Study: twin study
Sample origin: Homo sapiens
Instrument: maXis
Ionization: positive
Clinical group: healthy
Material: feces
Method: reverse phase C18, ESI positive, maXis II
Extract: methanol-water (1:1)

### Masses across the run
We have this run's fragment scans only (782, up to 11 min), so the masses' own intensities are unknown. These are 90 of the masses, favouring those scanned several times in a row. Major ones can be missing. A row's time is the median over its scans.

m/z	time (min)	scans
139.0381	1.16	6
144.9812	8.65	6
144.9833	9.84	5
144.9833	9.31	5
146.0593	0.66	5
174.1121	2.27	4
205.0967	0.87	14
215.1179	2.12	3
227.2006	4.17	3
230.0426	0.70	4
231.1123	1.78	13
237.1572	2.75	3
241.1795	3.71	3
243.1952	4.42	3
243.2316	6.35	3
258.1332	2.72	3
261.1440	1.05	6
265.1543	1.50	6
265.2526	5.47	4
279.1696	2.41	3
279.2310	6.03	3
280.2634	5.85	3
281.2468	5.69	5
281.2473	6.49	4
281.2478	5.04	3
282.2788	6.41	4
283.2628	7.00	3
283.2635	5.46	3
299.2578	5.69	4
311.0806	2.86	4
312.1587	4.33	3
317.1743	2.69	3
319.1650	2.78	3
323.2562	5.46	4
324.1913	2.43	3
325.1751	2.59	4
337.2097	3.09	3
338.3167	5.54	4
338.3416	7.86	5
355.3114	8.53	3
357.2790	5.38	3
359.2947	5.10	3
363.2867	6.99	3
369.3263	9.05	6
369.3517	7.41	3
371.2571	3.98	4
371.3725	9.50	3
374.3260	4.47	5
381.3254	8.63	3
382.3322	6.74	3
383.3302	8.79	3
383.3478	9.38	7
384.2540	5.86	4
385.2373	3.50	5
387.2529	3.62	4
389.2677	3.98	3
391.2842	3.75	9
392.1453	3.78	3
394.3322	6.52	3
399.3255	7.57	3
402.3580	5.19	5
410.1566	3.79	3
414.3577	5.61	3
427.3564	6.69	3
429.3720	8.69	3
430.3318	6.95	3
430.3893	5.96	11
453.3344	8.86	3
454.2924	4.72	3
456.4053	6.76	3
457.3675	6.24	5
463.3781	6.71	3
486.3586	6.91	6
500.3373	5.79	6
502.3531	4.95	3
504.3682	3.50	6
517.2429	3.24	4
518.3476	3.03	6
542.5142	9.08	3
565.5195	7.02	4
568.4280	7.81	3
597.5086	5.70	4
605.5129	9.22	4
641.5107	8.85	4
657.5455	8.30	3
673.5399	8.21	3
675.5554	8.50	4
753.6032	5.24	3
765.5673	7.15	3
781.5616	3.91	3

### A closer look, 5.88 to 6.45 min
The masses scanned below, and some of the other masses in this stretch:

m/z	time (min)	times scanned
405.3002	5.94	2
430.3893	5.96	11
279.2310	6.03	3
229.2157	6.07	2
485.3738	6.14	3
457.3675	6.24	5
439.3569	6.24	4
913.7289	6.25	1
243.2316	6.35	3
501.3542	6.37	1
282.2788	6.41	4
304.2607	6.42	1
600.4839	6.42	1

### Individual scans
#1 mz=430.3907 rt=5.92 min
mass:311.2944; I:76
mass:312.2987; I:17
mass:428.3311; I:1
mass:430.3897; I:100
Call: Ion formula C25H52NO4+; adduct and structure open. This scan alone may not settle the call.
Peak assignments:
- 430.3897 C25H52NO4+ (precursor)
- 311.2944 C20H39O2+
Candidates for C25H52NO4 [M]+, with the chance of each:
- bis(2-hydroxyethyl)-methyl-(2-octadecanoyloxyethyl)azanium, CCCCCCCCCCCCCCCCCC(=O)OCC[N+](C)(CCO)CCO (32%)
- none of these (68%)

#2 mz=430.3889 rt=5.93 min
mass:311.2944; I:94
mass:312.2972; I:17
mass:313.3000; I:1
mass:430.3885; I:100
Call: [M]+ of C25H52NO4; a weak lead is bis(2-hydroxyethyl)-methyl-(2-octadecanoyloxyethyl)azanium, CCCCCCCCCCCCCCCCCC(=O)OCC[N+](C)(CCO)CCO or something close to it.
Peak assignments:
- 430.3885 C25H52NO4+ (precursor)
- 311.2944 C20H39O2+

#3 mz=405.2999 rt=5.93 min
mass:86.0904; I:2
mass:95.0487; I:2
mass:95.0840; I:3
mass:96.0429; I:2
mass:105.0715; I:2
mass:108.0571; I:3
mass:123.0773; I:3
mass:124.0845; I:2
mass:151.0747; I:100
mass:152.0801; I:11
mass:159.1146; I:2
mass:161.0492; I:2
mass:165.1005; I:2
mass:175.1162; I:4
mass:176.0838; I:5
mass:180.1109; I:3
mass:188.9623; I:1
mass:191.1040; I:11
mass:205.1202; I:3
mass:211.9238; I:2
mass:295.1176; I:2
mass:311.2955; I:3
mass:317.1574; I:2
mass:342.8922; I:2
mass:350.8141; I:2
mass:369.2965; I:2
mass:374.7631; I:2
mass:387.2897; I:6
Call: Ion formula C25H41O4+; adduct and structure open. This scan alone may not settle the call.
Peak assignments:
- 151.0747 C9H11O2+
Candidates for C25H40O4 [M+H]+, with the chance of each:
- 11'-Carboxy-gamma-chromanol, Cc1c(O)cc2c(c1C)OC(C)(CCCC(C)CCCC(C)CCC(=O)O)CC2 (13%)
- methyl 2,4-dimethoxy-6-pentadec-8-enylbenzoate, CCCCCCC=CCCCCCCCc1cc(OC)cc(OC)c1C(=O)OC (5%)
- none of these (82%)

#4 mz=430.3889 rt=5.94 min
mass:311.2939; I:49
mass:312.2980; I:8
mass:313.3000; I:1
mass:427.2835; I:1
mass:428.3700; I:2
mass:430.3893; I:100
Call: [M]+ of C25H52NO4; a weak lead is bis(2-hydroxyethyl)-methyl-(2-octadecanoyloxyethyl)azanium, CCCCCCCCCCCCCCCCCC(=O)OCC[N+](C)(CCO)CCO or something close to it.
Peak assignments:
- 430.3893 C25H52NO4+ (precursor)
- 311.2939 C20H39O2+

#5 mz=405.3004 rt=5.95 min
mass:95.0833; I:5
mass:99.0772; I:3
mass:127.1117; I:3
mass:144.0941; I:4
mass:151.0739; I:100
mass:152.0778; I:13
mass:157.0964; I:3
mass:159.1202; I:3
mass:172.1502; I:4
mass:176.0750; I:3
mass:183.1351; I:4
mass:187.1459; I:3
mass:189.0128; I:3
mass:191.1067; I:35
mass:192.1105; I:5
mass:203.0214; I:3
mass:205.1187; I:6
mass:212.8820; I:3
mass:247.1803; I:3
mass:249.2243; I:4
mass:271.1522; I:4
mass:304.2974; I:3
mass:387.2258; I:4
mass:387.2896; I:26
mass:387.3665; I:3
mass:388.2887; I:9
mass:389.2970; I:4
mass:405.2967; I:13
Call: Ion formula C25H41O4+; adduct and structure open. This scan alone may not settle the call.
Peak assignments:
- 405.2967 C25H41O4+ (precursor)
- 387.2896 C25H39O3+ (loss of H2O)
- 191.1067 C12H15O2+
- 151.0739 C9H11O2+
Candidates for C25H40O4 [M+H]+, with the chance of each:
- 11'-Carboxy-gamma-chromanol, Cc1c(O)cc2c(c1C)OC(C)(CCCC(C)CCCC(C)CCC(=O)O)CC2 (13%)
- methyl 2,4-dimethoxy-6-pentadec-8-enylbenzoate, CCCCCCC=CCCCCCCCc1cc(OC)cc(OC)c1C(=O)OC (5%)
- none of these (82%)

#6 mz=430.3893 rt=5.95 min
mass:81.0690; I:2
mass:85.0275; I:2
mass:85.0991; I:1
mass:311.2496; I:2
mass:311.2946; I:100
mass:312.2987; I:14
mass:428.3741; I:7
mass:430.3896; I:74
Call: [M]+ of C25H52NO4; a weak lead is bis(2-hydroxyethyl)-methyl-(2-octadecanoyloxyethyl)azanium, CCCCCCCCCCCCCCCCCC(=O)OCC[N+](C)(CCO)CCO or something close to it.
Peak assignments:
- 430.3896 C25H52NO4+ (precursor)
- 311.2946 C20H39O2+

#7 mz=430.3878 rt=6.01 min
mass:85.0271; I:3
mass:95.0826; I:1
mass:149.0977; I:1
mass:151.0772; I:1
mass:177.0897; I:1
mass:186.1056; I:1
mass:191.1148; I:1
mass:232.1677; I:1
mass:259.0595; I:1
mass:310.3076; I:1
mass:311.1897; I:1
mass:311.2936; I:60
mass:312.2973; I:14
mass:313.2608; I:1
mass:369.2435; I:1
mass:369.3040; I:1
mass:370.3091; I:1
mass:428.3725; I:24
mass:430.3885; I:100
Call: Tentative composition C25H52NO4+.
Peak assignments:
- 430.3885 C25H52NO4+ (precursor)
- 311.2936 C20H39O2+
- 85.0271 C4H5O2+
Candidates for C25H52NO4 [M]+, with the chance of each:
- bis(2-hydroxyethyl)-methyl-(2-octadecanoyloxyethyl)azanium, CCCCCCCCCCCCCCCCCC(=O)OCC[N+](C)(CCO)CCO (21%)
- none of these (79%)

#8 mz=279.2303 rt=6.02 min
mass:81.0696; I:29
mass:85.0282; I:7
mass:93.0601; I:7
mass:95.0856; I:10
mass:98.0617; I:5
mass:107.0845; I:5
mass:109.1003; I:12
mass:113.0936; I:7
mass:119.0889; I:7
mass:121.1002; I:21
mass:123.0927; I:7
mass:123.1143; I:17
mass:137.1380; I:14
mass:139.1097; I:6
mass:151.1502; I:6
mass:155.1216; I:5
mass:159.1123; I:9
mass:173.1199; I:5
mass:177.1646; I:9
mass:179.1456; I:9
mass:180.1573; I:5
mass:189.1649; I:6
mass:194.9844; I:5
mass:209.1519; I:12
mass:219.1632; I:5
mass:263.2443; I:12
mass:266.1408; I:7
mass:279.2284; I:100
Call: By mass alone: 121.1002 C9H13+, 109.1003 C8H13+, 107.0845 C8H11+, 95.0856 C7H11+, 85.0282 C4H5O2+, 81.0696 C6H9+.

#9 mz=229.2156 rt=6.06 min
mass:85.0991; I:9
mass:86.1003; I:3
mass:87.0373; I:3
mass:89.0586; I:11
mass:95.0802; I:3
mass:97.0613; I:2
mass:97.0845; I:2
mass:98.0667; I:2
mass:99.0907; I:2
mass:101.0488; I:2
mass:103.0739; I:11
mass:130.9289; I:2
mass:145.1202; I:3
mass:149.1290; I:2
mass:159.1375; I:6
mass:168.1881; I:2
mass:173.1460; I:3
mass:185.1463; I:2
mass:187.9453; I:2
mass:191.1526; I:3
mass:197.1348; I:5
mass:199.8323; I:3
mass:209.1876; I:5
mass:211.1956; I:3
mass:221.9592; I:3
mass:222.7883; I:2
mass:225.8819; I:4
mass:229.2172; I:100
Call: By mass alone: 159.1375 C9H19O2+.

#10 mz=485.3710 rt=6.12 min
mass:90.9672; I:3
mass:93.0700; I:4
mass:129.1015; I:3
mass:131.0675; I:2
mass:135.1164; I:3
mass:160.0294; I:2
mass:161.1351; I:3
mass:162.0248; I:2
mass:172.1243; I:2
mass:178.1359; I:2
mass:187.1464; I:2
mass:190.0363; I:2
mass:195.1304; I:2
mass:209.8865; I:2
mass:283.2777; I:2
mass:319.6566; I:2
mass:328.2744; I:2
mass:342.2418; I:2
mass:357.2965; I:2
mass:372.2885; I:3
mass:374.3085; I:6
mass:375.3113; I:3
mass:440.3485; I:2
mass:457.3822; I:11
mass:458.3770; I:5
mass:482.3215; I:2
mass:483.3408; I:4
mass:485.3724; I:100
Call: Neutral losses: CH3NO to 440.3485. By mass alone: 135.1164 C10H15+, 93.0700 C7H9+.

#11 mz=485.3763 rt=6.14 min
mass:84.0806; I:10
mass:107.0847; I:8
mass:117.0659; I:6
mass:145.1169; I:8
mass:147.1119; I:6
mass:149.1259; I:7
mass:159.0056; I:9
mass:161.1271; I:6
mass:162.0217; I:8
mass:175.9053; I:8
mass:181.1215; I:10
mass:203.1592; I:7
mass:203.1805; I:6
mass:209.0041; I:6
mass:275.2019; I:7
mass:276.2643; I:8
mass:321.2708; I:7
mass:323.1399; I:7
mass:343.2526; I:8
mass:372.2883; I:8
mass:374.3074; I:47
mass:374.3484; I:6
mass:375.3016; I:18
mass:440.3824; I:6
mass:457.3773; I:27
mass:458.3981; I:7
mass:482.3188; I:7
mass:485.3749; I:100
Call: By mass alone: 147.1119 C6H15N2O2+, 107.0847 C8H11+, 84.0806 C5H10N+.

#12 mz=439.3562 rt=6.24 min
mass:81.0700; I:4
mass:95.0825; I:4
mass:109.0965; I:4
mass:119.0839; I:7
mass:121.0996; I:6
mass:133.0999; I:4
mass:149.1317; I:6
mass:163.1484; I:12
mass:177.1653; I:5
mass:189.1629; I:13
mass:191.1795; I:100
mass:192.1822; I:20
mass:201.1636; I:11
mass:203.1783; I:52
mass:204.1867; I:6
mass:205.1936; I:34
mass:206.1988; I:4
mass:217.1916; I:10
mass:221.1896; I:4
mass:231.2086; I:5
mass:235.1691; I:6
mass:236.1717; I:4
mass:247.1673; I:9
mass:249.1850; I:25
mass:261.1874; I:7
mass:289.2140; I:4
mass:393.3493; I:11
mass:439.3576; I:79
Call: Ion formula C30H47O2+; adduct and structure open.
Peak assignments:
- 439.3576 C30H47O2+ (precursor)
- 393.3493 C29H45+ (loss of CH2O2)
- 289.2140 C19H29O2+
- 249.1850 C16H25O2+
- 247.1673 C16H23O2+
- 235.1691 C15H23O2+
- 221.1896 C15H25O+
- 205.1936 C15H25+
- 203.1783 C15H23+
- 201.1636 C15H21+
- 191.1795 C14H23+
- 189.1629 C14H21+
- 163.1484 C12H19+
- 149.1317 C11H17+
- 133.0999 C10H13+

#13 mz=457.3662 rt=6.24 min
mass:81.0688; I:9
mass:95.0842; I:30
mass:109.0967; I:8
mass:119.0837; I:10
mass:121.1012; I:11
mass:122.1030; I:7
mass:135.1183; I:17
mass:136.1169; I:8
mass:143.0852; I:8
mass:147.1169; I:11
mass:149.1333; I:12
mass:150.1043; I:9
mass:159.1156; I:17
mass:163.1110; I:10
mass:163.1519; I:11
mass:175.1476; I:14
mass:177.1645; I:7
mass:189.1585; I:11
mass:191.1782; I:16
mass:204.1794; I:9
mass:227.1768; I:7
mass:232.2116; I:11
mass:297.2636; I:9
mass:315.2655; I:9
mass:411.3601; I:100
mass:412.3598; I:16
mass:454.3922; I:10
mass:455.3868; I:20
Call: Ion formula C30H49O3+; adduct and structure open. Class: Prenol lipids.
Peak assignments:
- 411.3601 C29H47O+ (loss of CH2O2)
- 315.2655 C22H35O+
- 191.1782 C14H23+
- 175.1476 C13H19+
- 163.1110 C11H15O+
- 159.1156 C12H15+
- 147.1169 C11H15+
- 143.0852 C11H11+
- 121.1012 C9H13+
- 95.0842 C7H11+
- 81.0688 C6H9+
Candidates for C30H48O3 [M+H]+, with the chance of each:
- Betulinic Acid, C=C(C)C1CCC2(C(=O)O)CCC3(C)C(CCC4C5(C)CCC(O)C(C)(C)C5CCC43C)C12 (7%)
- Oleanolic acid, CC1(C)CCC2(C(=O)O)CCC3(C)C(=CCC4C5(C)CCC(O)C(C)(C)C5CCC43C)C2C1 (5%)
- Ursolic acid, CC1CCC2(C(=O)O)CCC3(C)C(=CCC4C5(C)CCC(O)C(C)(C)C5CCC43C)C2C1C (4%)
- none of these (84%)

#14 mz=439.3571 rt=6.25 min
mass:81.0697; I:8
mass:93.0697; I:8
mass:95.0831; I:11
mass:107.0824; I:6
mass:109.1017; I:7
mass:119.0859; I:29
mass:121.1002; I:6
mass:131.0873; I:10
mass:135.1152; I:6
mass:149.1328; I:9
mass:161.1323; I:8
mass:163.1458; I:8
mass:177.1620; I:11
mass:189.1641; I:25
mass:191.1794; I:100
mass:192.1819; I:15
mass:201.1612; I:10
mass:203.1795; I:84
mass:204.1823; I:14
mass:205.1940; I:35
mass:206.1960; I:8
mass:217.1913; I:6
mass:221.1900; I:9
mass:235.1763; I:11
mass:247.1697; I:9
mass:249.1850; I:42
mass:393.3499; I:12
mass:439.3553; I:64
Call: Ion formula C30H47O2+; adduct and structure open. Class: Prenol lipids.
Peak assignments:
- 439.3553 C30H47O2+ (precursor)
- 393.3499 C29H45+ (loss of CH2O2)
- 249.1850 C16H25O2+
- 221.1900 C15H25O+
- 205.1940 C15H25+
- 203.1795 C15H23+
- 191.1794 C14H23+
- 161.1323 C12H17+
- 149.1328 C11H17+
- 121.1002 C9H13+
- 119.0859 C9H11+
- 109.1017 C8H13+
- 93.0697 C7H9+
- 81.0697 C6H9+

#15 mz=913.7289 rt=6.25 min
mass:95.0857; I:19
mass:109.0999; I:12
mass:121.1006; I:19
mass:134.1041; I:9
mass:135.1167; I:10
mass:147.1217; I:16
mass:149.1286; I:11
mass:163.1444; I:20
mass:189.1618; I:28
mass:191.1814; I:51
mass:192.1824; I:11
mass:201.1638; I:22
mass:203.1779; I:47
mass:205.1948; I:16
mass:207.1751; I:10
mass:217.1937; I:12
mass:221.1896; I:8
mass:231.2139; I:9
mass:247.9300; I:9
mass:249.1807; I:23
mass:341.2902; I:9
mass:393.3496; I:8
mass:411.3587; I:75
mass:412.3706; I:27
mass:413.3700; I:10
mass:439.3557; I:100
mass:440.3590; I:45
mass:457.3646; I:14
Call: Ion formula C60H97O6+; adduct and structure open. This ion alone may not settle the call.
Peak assignments:
- 457.3646 C30H49O3+
- 439.3557 C30H47O2+
- 411.3587 C29H47O+
- 393.3496 C29H45+
- 221.1896 C15H25O+
- 217.1937 C16H25+
- 205.1948 C15H25+
- 203.1779 C15H23+
- 201.1638 C15H21+
- 135.1167 C10H15+
- 121.1006 C9H13+
- 109.0999 C8H13+
- 95.0857 C7H11+

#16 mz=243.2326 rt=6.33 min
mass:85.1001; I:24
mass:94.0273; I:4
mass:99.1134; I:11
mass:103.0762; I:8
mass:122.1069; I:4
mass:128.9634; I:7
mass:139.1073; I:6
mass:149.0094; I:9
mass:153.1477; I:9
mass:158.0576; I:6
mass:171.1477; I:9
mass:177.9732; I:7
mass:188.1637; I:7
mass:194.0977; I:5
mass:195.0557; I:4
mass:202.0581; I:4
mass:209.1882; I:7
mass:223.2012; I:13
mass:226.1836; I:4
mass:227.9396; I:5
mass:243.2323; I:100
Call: Ion formula C15H31O2+; adduct and structure open. This scan alone may not settle the call.

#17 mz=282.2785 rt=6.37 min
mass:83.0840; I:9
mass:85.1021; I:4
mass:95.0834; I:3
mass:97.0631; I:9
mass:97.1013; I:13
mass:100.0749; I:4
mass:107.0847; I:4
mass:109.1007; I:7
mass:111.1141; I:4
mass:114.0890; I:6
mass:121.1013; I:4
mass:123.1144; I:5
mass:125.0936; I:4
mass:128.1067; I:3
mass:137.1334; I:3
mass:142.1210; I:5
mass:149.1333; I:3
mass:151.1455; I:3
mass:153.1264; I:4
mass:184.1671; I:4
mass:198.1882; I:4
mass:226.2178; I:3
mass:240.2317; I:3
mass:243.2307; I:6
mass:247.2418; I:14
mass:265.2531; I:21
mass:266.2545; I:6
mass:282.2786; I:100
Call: Ion formula C18H36NO+; adduct and structure open.

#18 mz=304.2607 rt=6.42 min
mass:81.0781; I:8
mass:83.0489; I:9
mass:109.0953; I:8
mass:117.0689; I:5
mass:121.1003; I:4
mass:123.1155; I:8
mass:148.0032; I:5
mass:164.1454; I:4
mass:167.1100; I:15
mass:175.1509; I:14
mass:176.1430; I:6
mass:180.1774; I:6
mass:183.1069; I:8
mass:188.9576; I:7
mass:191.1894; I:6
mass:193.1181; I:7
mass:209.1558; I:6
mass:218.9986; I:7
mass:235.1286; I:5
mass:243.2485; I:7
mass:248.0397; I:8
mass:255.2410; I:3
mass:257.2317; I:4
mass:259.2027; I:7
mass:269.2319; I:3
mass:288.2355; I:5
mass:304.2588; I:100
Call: Ion formula C18H35NNaO+; adduct and structure open. This ion alone may not settle the call.

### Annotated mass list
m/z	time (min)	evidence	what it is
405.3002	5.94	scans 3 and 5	probably C25H41O4+
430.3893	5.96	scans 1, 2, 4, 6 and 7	tentatively bis(2-hydroxyethyl)-methyl-(2-octadecanoyloxyethyl)azanium or an isomer, C25H52NO4 [M]+, usually a lab contaminant
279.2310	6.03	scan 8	not assigned
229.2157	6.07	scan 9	not assigned
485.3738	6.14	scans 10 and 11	not assigned
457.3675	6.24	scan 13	C30H49O3+
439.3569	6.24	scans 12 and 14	C30H47O2+
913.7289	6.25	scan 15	probably C60H97O6+
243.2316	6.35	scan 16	probably C15H31O2+
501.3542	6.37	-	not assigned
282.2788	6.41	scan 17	probably C18H36NO+
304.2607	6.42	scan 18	probably C18H35NNaO+
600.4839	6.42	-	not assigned